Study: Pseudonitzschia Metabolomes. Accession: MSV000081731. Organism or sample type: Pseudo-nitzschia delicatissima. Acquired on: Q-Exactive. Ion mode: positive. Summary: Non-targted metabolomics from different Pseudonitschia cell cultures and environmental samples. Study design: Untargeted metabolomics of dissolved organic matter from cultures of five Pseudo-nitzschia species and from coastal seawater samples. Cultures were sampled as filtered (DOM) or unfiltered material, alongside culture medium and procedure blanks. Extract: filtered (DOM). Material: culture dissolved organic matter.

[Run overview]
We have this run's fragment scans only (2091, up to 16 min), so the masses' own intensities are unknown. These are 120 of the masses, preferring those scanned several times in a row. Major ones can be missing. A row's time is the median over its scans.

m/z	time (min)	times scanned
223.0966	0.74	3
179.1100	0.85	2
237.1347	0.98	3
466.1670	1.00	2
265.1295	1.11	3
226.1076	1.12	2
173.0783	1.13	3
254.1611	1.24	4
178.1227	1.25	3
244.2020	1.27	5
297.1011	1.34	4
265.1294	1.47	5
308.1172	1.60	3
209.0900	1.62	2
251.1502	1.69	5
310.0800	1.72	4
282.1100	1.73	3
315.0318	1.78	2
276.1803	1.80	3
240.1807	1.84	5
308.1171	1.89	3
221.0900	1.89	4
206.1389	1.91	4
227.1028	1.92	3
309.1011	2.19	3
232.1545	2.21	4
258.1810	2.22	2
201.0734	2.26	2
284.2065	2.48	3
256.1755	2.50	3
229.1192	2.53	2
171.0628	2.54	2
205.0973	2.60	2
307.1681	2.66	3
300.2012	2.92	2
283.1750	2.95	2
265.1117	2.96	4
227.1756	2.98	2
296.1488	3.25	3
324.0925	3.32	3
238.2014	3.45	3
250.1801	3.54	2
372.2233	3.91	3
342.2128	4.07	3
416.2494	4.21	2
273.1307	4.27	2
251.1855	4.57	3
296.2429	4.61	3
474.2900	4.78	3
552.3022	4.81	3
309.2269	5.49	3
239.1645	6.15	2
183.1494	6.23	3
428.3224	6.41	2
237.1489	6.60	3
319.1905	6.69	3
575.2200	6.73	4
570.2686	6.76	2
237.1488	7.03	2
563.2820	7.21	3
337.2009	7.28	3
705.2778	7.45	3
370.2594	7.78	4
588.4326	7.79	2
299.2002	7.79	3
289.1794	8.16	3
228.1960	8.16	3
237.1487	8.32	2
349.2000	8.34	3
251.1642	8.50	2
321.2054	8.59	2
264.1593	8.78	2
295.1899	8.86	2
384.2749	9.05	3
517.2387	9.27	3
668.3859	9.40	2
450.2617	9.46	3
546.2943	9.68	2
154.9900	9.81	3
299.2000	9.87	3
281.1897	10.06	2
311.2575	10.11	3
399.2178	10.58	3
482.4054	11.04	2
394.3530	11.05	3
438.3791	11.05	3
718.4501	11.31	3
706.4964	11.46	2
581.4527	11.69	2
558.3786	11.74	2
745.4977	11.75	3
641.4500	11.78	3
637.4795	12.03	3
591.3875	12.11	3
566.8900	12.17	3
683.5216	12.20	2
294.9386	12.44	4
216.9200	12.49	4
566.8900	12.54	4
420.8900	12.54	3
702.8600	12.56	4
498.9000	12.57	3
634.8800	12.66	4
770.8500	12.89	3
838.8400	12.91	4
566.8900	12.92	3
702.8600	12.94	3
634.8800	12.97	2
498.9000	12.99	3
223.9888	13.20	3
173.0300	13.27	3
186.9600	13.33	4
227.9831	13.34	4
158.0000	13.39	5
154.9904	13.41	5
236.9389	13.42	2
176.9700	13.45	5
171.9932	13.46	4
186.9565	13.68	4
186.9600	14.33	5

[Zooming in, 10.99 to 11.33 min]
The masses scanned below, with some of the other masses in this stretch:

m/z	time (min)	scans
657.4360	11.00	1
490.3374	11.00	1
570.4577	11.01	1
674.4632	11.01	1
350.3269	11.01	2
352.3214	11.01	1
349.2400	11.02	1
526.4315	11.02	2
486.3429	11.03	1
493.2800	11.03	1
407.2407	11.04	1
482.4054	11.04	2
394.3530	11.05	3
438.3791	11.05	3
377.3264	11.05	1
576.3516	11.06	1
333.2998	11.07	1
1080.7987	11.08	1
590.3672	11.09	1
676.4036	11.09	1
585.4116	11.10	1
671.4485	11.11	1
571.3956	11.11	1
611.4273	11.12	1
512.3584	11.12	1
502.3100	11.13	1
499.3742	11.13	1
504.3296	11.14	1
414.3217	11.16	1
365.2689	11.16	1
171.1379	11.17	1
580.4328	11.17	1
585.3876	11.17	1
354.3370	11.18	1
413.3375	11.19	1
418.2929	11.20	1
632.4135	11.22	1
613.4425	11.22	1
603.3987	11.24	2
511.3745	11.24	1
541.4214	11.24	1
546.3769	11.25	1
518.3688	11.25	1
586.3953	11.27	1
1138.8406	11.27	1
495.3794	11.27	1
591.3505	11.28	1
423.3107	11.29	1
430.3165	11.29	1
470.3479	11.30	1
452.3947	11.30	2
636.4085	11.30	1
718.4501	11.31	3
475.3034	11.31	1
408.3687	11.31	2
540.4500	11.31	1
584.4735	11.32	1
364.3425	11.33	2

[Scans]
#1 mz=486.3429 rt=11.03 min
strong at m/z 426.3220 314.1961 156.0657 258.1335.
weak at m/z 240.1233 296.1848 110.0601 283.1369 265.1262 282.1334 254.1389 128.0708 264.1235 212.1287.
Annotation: Ion C26H48NO7+, likely [M+H]+ of C26H47NO7; structure open. (p = 0.79). Class: Carboxylic acids and derivatives.
Peaks: 110.0601: C6H8NO+; 128.0708: C6H10NO2+; 156.0657: C7H10NO3+; 212.1287: C11H18NO3+; 240.1233: C12H18NO4+; 254.1389: C13H20NO4+; 258.1335: C12H20NO5+; 264.1235: C14H18NO4+; 296.1848: C16H26NO4+ (C10H22O3 lost); 314.1961: C16H28NO5+ (C10H20O2 lost); 426.3220: C24H44NO5+ (C2H4O2 lost)

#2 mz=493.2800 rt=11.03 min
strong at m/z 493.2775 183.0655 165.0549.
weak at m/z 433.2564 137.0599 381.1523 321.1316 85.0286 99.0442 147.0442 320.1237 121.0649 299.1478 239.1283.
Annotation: By mass alone: 121.0649 C8H9O+, 99.0442 C5H7O2+, 85.0286 C4H5O2+. No confident formula. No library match.

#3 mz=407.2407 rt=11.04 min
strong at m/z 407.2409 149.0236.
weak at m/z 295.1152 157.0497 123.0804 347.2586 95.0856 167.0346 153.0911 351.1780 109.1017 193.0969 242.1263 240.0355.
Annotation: Best ion formula, uncertain: C21H36NaO6+. (p = 0.81).
Peaks: 95.0856: C7H11+; 109.1017: C8H13+; 123.0804: C8H11O+; 149.0236: C8H5O3+; 153.0911: C9H13O2+; 157.0497: C7H9O4+; 167.0346: C8H7O4+; 295.1152: C13H20NaO6+ (C8H16 lost); 351.1780: C17H28NaO6+ (C4H8 lost); 407.2409: precursor

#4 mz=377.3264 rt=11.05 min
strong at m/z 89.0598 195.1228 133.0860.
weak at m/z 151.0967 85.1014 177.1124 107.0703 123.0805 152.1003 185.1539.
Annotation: Ion C21H45O5+, likely [M+H]+ of C21H44O5; structure open. (p = 0.97).
Candidates for C21H44O5 [M+H]+, with the chance of each: 2-[2-[2-(2-tridecoxyethoxy)ethoxy]ethoxy]ethanol, CCCCCCCCCCCCCOCCOCCOCCOCCO (0.46); 2-[2-[2-[2-(11-methyldodecoxy)ethoxy]ethoxy]ethoxy]ethanol, CC(C)CCCCCCCCCCOCCOCCOCCOCCO (0.03); not listed (0.51)
Peaks: 85.1014: C6H13+; 107.0703: C4H11O3+; 123.0805: C8H11O+; 151.0967: C6H15O4+; 195.1228: C8H19O5+ (C13H26 lost)

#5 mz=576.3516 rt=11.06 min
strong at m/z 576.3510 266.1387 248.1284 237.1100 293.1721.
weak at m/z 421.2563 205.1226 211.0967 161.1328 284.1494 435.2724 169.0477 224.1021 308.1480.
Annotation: Best ion formula, uncertain: C30H51NNaO8+. This ion alone may not settle the call. (p = 0.70).
Peaks: 161.1328: C12H17+; 169.0477: C6H10NaO4+; 205.1226: C13H17O2+; 211.0967: C11H15O4+; 237.1100: C11H18NaO4+; 248.1284: C14H18NO3+; 266.1387: C14H20NO4+; 284.1494: C14H22NO5+; 293.1721: C15H26NaO4+; 308.1480: C14H23NNaO5+; 421.2563: C22H38NaO6+ (C8H13NO2 lost); 435.2724: C23H40NaO6+ (C7H11NO2 lost); 576.3510: precursor

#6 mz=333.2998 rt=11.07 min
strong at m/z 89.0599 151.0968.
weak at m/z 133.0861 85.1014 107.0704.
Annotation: [M+H]+ of C19H40O4; a weak lead is 2-[2-(2-tridecoxyethoxy)ethoxy]ethanol, CCCCCCCCCCCCCOCCOCCOCCO or something close to it. (p = 0.62). Class: Organooxygen compounds.
Peaks: 85.1014: C6H13+; 107.0704: C4H11O3+; 151.0968: C6H15O4+ (C13H26 lost)

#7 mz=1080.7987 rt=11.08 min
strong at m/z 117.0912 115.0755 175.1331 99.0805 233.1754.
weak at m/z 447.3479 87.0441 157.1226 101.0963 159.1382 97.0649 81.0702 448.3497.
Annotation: Tentatively CC(O)COC(C)COC(C)COC(C)COC(C)COC(C)COC(C)COC(C)COC(C)COC(C)COC(C)COC(C)COC(C)COC(C)COC(C)COC(C)COC(C)COC(C)CO (C54H110O19, [M+NH4]+). (p = 0.64). Class: Organooxygen compounds.
Candidates for C54H110O19 [M+NH4]+, with the chance of each: CC(O)COC(C)COC(C)COC(C)COC(C)COC(C)COC(C)COC(C)COC(C)COC(C)COC(C)COC(C)COC(C)COC(C)COC(C)COC(C)COC(C)COC(C)CO (0.64); not listed (0.36)
Peaks: 81.0702: C6H9+; 87.0441: C4H7O2+; 97.0649: C6H9O+; 99.0805: C6H11O+; 101.0963: C6H13O+; 115.0755: C6H11O2+; 117.0912: C6H13O2+; 157.1226: C9H17O2+; 159.1382: C9H19O2+; 175.1331: C9H19O3+; 233.1754: C12H25O4+; 447.3479: C28H47O4+

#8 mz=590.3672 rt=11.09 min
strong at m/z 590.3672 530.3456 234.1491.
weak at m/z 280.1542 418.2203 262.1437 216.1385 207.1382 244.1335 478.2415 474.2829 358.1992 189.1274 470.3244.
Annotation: Neutral losses: C2H4O2 to 530.3456. Tentative formulas, best first: C26H57NO11P+ 0.74; C31H53NNaO8+ 0.26. The first would be C26H56NO11P as [M+H]+. If C26H57NO11P+: assigned ions: 530.3456 C24H53NO9P+, 478.2415 C18H41NO11P+, 474.2829 C20H45NO9P+, 470.3244 C22H49NO7P+, 418.2203 C16H37NO9P+, 358.1992 C14H33NO7P+, 280.1542 C15H22NO4+, 262.1437 C15H20NO3+, 244.1335 C15H18NO2+, 234.1491 C14H20NO2+, 216.1385 C14H18NO+, 207.1382 C13H19O2+, 189.1274 C13H17O+. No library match.

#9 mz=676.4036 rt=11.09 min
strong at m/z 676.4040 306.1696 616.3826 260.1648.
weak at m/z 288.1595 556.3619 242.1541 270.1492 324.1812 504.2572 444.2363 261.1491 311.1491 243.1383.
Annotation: Neutral losses: C2H4O2 to 616.3826. Tentative formulas, best first: C30H63NO13P+ 0.18. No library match.

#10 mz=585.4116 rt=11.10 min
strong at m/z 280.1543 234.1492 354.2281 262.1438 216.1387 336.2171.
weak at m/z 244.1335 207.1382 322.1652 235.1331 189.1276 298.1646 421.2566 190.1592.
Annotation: Tentative formulas, best first: C31H57N2O8+ 0.42. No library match.

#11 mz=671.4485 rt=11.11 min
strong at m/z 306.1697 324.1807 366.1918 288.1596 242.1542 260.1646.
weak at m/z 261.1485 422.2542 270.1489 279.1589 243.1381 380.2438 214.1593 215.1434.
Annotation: Tentative formulas, best first: C35H63N2O10+ 0.38. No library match.

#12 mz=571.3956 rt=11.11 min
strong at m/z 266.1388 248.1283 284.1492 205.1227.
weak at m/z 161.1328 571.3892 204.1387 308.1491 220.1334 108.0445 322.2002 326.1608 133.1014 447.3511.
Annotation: Best ion formula, uncertain: C30H55N2O8+. (p = 0.79).
Peaks: 108.0445: C6H6NO+; 161.1328: C12H17+; 204.1387: C13H18NO+; 205.1227: C13H17O2+; 220.1334: C13H18NO2+; 248.1283: C14H18NO3+; 266.1388: C14H20NO4+; 284.1492: C14H22NO5+; 308.1491: C16H22NO5+; 326.1608: C16H24NO6+; 571.3892: precursor

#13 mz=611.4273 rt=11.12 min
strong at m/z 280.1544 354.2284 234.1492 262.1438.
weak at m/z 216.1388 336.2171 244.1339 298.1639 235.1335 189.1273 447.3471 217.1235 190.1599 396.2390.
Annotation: Best ion formula, uncertain: C33H59N2O8+. (p = 0.53).
Peaks: 189.1273: C13H17O+; 190.1599: C13H20N+; 216.1388: C14H18NO+; 217.1235: C14H17O2+; 234.1492: C14H20NO2+; 235.1335: C14H19O3+; 244.1339: C15H18NO2+; 262.1438: C15H20NO3+; 280.1544: C15H22NO4+; 298.1639: C15H24NO5+; 336.2171: C19H30NO4+; 354.2284: C19H32NO5+; 447.3471: C28H47O4+ (C5H12N2O4 lost)

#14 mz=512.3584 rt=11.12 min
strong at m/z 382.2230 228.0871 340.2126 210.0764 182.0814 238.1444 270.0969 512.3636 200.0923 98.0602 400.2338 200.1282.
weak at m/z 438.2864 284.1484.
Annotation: By mass alone: 98.0602 C5H8NO+. No confident formula. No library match.

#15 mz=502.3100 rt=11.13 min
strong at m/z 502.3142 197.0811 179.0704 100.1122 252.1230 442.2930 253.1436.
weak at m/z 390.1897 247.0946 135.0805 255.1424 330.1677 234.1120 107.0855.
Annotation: By mass alone: 135.0805 C9H11O+, 107.0855 C8H11+, 100.1122 C6H14N+. No confident formula. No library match.

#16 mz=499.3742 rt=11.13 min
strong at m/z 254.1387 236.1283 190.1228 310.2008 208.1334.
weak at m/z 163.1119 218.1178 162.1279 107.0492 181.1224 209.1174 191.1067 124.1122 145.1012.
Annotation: Best ion formula, uncertain: C27H51N2O6+. (p = 0.61).
Peaks: 107.0492: C7H7O+; 162.1279: C11H16N+; 163.1119: C11H15O+; 181.1224: C11H17O2+; 190.1228: C12H16NO+; 208.1334: C12H18NO2+; 209.1174: C12H17O3+; 218.1178: C13H16NO2+; 236.1283: C13H18NO3+; 254.1387: C13H20NO4+; 310.2008: C17H28NO4+ (C10H23NO2 lost)

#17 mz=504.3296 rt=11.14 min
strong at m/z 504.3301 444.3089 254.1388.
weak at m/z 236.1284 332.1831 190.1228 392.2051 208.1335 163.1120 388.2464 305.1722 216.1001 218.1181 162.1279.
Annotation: Best ion formula, uncertain: C27H47NNaO6+. (p = 0.61).
Peaks: 162.1279: C11H16N+; 163.1120: C11H15O+; 190.1228: C12H16NO+; 208.1335: C12H18NO2+; 216.1001: C11H15NNaO2+; 218.1181: C13H16NO2+; 236.1284: C13H18NO3+; 254.1388: C13H20NO4+; 305.1722: C16H26NaO4+ (C11H21NO2 lost); 332.1831: C17H27NNaO4+ (C10H20O2 lost); 388.2464: C21H35NNaO4+ (C6H12O2 lost); 392.2051: C19H31NNaO6+ (C8H16 lost); 444.3089: C25H43NNaO4+ (C2H4O2 lost); 504.3301: precursor

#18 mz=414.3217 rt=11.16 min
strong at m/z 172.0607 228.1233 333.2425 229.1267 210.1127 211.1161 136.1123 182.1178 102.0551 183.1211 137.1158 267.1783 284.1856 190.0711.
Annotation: Composition C23H44NO5+; not identified further. This scan alone may not settle the call. (p = 0.95).
Peaks: 172.0607: C7H10NO4+; 182.1178: C10H16NO2+; 190.0711: C7H12NO5+; 210.1127: C11H16NO3+; 228.1233: C11H18NO4+ (C12H26O lost); 284.1856: C15H26NO4+ (C8H18O lost); 333.2425: C21H33O3+

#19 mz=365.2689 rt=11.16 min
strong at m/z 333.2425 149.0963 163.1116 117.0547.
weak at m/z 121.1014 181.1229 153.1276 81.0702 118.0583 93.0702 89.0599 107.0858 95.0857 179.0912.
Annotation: Ion C22H37O4+, likely [M+H]+ of C22H36O4; structure open. (p = 0.74).
Peaks: 81.0702: C6H9+; 93.0702: C7H9+; 95.0857: C7H11+; 107.0858: C8H11+; 117.0547: C5H9O3+; 121.1014: C9H13+; 149.0963: C10H13O+; 153.1276: C10H17O+; 163.1116: C11H15O+; 181.1229: C11H17O2+ (C11H20O2 lost); 333.2425: C21H33O3+ (CH4O lost)

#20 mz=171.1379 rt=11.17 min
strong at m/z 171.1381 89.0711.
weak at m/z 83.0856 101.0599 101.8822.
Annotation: Ion C10H19O2+, likely [M+H]+ of C10H18O2; structure open.

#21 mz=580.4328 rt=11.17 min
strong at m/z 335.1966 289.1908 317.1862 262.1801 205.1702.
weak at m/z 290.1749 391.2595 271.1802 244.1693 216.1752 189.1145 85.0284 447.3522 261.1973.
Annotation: Tentative formulas, best first: C32H58N3O6+ 0.46. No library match.

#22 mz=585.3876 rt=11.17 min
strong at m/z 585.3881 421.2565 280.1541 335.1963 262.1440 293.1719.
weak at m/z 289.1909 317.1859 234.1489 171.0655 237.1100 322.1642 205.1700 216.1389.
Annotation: Best ion formula, uncertain: C32H54N2NaO6+. This ion alone may not settle the call. (p = 0.88).
Peaks: 171.0655: C8H11O4+; 205.1700: C13H21N2+; 216.1389: C14H18NO+; 234.1489: C14H20NO2+; 237.1100: C11H18NaO4+; 262.1440: C15H20NO3+; 280.1541: C15H22NO4+; 289.1909: C17H25N2O2+; 317.1859: C18H25N2O3+; 335.1963: C18H27N2O4+; 421.2565: C22H38NaO6+ (C10H16N2 lost); 585.3881: precursor

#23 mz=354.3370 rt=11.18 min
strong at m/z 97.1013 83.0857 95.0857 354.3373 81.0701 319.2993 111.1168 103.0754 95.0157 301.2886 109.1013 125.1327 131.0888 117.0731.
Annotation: Composition C22H44NO2+; not identified further. (p = 0.96).
Peaks: 81.0701: C6H9+; 83.0857: C6H11+; 95.0857: C7H11+; 97.1013: C7H13+; 103.0754: C5H11O2+; 109.1013: C8H13+; 111.1168: C8H15+; 125.1327: C9H17+; 301.2886: C22H37+ (2 H2O + NH3 lost); 319.2993: C22H39O+ (H2O + NH3 lost); 354.3373: precursor

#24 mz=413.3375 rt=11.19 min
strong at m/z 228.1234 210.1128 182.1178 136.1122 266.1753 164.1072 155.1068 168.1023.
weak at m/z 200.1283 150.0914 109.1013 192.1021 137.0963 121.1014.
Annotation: Best ion formula, uncertain: C23H45N2O4+. (p = 0.78).
Peaks: 109.1013: C8H13+; 121.1014: C9H13+; 136.1122: C9H14N+; 137.0963: C9H13O+; 150.0914: C9H12NO+; 155.1068: C9H15O2+; 164.1072: C10H14NO+; 168.1023: C9H14NO2+; 182.1178: C10H16NO2+; 192.1021: C11H14NO2+; 200.1283: C10H18NO3+; 210.1128: C11H16NO3+; 228.1234: C11H18NO4+ (C12H27N lost)

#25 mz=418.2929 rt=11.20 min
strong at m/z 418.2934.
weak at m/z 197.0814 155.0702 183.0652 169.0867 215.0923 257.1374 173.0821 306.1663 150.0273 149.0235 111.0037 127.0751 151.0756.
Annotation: Best ion formula, uncertain: C23H41NNaO4+. This ion alone may not settle the call. (p = 0.76).
Peaks: 127.0751: C7H11O2+; 149.0235: C8H5O3+; 151.0756: C9H11O2+; 155.0702: C8H11O3+; 169.0867: C9H13O3+; 173.0821: C9H12NNaO+•; 183.0652: C9H11O4+; 197.0814: C10H13O4+; 418.2934: precursor

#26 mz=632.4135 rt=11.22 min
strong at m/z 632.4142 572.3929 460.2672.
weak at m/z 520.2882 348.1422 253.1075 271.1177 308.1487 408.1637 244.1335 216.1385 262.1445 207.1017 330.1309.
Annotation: Best ion formula, uncertain: C34H59NNaO8+. (p = 0.60).
Peaks: 207.1017: C12H15O3+; 216.1385: C14H18NO+; 244.1335: C15H18NO2+; 253.1075: C13H17O5+; 262.1445: C15H20NO3+; 271.1177: C13H19O6+; 308.1487: C16H22NO5+; 330.1309: C16H21NNaO5+; 348.1422: C16H23NNaO6+; 408.1637: C18H27NNaO8+; 460.2672: C24H39NNaO6+ (C10H20O2 lost); 520.2882: C26H43NNaO8+ (C8H16 lost); 572.3929: C32H55NNaO6+ (C2H4O2 lost); 632.4142: precursor

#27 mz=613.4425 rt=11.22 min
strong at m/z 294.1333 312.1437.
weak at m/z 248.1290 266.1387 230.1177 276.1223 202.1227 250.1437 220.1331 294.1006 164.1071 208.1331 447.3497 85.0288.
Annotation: Tentative formulas, best first: C33H61N2O8+ 0.39. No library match.

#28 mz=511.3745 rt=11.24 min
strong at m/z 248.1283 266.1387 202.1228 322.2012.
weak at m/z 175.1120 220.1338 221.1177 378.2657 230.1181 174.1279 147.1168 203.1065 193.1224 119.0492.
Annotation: Composition C28H51N2O6+; not identified further. This ion alone may not settle the call. (p = 0.94).
Peaks: 147.1168: C11H15+; 174.1279: C12H16N+; 175.1120: C12H15O+; 202.1228: C13H16NO+; 203.1065: C13H15O2+; 220.1338: C13H18NO2+; 221.1177: C13H17O3+; 230.1181: C14H16NO2+; 248.1283: C14H18NO3+; 266.1387: C14H20NO4+; 322.2012: C18H28NO4+ (C10H23NO2 lost); 378.2657: C22H36NO4+ (C6H15NO2 lost)

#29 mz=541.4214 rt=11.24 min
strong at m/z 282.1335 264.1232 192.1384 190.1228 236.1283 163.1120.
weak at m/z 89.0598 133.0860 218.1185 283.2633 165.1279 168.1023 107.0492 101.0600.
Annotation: Best ion formula, uncertain: C30H57N2O6+. This ion alone may not settle the call. (p = 0.69).
Peaks: 101.0600: C5H9O2+; 107.0492: C7H7O+; 163.1120: C11H15O+; 165.1279: C11H17O+; 168.1023: C9H14NO2+; 190.1228: C12H16NO+; 192.1384: C12H18NO+; 218.1185: C13H16NO2+; 236.1283: C13H18NO3+; 264.1232: C14H18NO4+; 282.1335: C14H20NO5+; 283.2633: C18H35O2+

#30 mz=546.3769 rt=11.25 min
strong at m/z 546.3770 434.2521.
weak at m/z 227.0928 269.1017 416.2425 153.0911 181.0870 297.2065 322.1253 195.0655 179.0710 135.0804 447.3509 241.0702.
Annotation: Best ion formula, uncertain: C30H53NNaO6+. This ion alone may not settle the call. (p = 0.58).
Peaks: 135.0804: C9H11O+; 153.0911: C9H13O2+; 179.0710: C10H11O3+; 181.0870: C10H13O3+; 195.0655: C10H11O4+; 241.0702: C11H13O6+; 269.1017: C13H17O6+; 297.2065: C17H29O4+; 322.1253: C14H21NNaO6+; 416.2425: C22H35NNaO5+ (C8H18O lost); 434.2521: C22H37NNaO6+ (C8H16 lost); 546.3770: precursor

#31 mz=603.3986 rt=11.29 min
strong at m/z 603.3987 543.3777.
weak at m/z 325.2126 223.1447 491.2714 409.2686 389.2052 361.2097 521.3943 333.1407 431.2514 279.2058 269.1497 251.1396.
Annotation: Ion C32H56N2NaO7+, likely [M+Na]+ of C32H56N2O7; structure open. (p = 0.82).
Peaks: 223.1447: C12H19N2O2+; 251.1396: C13H19N2O3+; 269.1497: C13H21N2O4+; 325.2126: C17H29N2O4+; 361.2097: C18H30N2NaO4+; 389.2052: C19H30N2NaO5+; 431.2514: C22H36N2NaO5+ (C10H20O2 lost); 491.2714: C24H40N2NaO7+ (C8H16 lost); 543.3777: C30H52N2NaO5+ (C2H4O2 lost); 603.3987: precursor

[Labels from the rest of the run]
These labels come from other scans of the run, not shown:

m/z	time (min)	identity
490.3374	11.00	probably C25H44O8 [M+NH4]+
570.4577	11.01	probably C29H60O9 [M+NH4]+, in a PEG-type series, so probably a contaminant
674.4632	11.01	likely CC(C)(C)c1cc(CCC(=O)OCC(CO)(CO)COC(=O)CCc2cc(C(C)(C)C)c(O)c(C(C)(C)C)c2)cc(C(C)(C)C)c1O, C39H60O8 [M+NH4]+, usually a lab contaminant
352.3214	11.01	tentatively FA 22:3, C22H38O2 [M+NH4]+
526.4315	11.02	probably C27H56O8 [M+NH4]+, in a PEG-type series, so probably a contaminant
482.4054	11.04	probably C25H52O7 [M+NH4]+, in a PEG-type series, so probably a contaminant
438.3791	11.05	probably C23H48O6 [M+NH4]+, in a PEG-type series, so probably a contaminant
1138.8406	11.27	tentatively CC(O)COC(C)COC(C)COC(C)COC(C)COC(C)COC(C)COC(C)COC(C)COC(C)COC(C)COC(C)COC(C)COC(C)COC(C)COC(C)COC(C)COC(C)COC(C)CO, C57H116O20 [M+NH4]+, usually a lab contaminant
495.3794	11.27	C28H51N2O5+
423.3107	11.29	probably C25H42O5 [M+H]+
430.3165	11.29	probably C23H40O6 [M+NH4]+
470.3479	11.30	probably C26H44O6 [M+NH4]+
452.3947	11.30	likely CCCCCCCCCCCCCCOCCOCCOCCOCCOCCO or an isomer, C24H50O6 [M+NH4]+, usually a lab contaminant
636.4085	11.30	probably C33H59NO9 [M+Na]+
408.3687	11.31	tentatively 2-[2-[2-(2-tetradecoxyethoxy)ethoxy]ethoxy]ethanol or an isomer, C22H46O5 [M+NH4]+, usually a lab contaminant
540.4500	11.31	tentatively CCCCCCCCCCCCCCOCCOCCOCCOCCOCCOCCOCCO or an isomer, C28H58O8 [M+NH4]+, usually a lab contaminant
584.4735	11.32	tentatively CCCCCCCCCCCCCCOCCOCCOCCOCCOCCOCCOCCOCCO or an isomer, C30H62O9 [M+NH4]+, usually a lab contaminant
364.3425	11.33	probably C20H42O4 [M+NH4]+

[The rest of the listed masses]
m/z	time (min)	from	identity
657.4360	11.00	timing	probably [M+H]+ of the molecule that gives 674.4632 (C39H60O8), usually a lab contaminant
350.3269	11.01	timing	probably [M+NH4]+ of the molecule that gives 333.2998 (tentatively 2-[2-(2-tridecoxyethoxy)ethoxy]ethanol or an isomer), usually a lab contaminant
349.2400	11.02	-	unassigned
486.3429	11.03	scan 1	probably C26H47NO7 [M+H]+
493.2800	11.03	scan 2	unassigned
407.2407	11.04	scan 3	tentatively C21H36NaO6+
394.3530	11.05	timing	probably [M+NH4]+ of the molecule that gives 377.3264 (C21H44O5)
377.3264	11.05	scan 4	probably C21H44O5 [M+H]+
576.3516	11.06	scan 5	tentatively C30H51NNaO8+
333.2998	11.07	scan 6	tentatively 2-[2-(2-tridecoxyethoxy)ethoxy]ethanol or an isomer, C19H40O4 [M+H]+, usually a lab contaminant
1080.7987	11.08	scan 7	tentatively CC(O)COC(C)COC(C)COC(C)COC(C)COC(C)COC(C)COC(C)COC(C)COC(C)COC(C)COC(C)COC(C)COC(C)COC(C)COC(C)COC(C)COC(C)CO, C54H110O19 [M+NH4]+, usually a lab contaminant
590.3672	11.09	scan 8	unassigned
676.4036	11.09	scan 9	unassigned
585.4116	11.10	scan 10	unassigned
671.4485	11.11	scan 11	unassigned
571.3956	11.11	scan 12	tentatively C30H55N2O8+
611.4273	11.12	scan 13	tentatively C33H59N2O8+
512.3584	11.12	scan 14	unassigned
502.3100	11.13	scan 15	unassigned
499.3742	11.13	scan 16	tentatively C27H51N2O6+
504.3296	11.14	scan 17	tentatively C27H47NNaO6+
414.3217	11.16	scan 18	probably C23H44NO5+
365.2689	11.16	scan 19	probably C22H36O4 [M+H]+
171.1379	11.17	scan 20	probably C10H18O2 [M+H]+
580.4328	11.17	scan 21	unassigned
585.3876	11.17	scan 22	tentatively C32H54N2NaO6+
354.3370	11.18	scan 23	C22H44NO2+
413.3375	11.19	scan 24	tentatively C23H45N2O4+
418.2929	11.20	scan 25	tentatively C23H41NNaO4+
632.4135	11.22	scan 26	tentatively C34H59NNaO8+
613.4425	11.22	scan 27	unassigned
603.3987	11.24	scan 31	probably C32H56N2O7 [M+Na]+
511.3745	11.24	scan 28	probably C28H51N2O6+
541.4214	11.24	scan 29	tentatively C30H57N2O6+
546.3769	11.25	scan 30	tentatively C30H53NNaO6+
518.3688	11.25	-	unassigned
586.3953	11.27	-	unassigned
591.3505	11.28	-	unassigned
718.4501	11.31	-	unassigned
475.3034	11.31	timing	probably [M+Na]+ of the molecule that gives 470.3479 (C26H44O6)

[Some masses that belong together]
- At 11.01 min, 2 masses probably come from one molecule, likely CC(C)(C)c1cc(CCC(=O)OCC(CO)(CO)COC(=O)CCc2cc(C(C)(C)C)c(O)c(C(C)(C)C)c2)cc(C(C)(C)C)c1O (C39H60O8), usually a lab contaminant: 674.4632 [M+NH4]+ and 657.4360 [M+H]+.
- At 11.05 min, 2 masses probably come from one molecule, C21H44O5: 377.3264 [M+H]+ and 394.3530 [M+NH4]+.
- At 11.07 min, 2 masses probably come from one molecule, tentatively 2-[2-(2-tridecoxyethoxy)ethoxy]ethanol or an isomer (C19H40O4), usually a lab contaminant: 333.2998 [M+H]+ and 350.3269 [M+NH4]+.
- At 11.30 min, 2 masses probably come from one molecule, C26H44O6: 470.3479 [M+NH4]+ and 475.3034 [M+Na]+.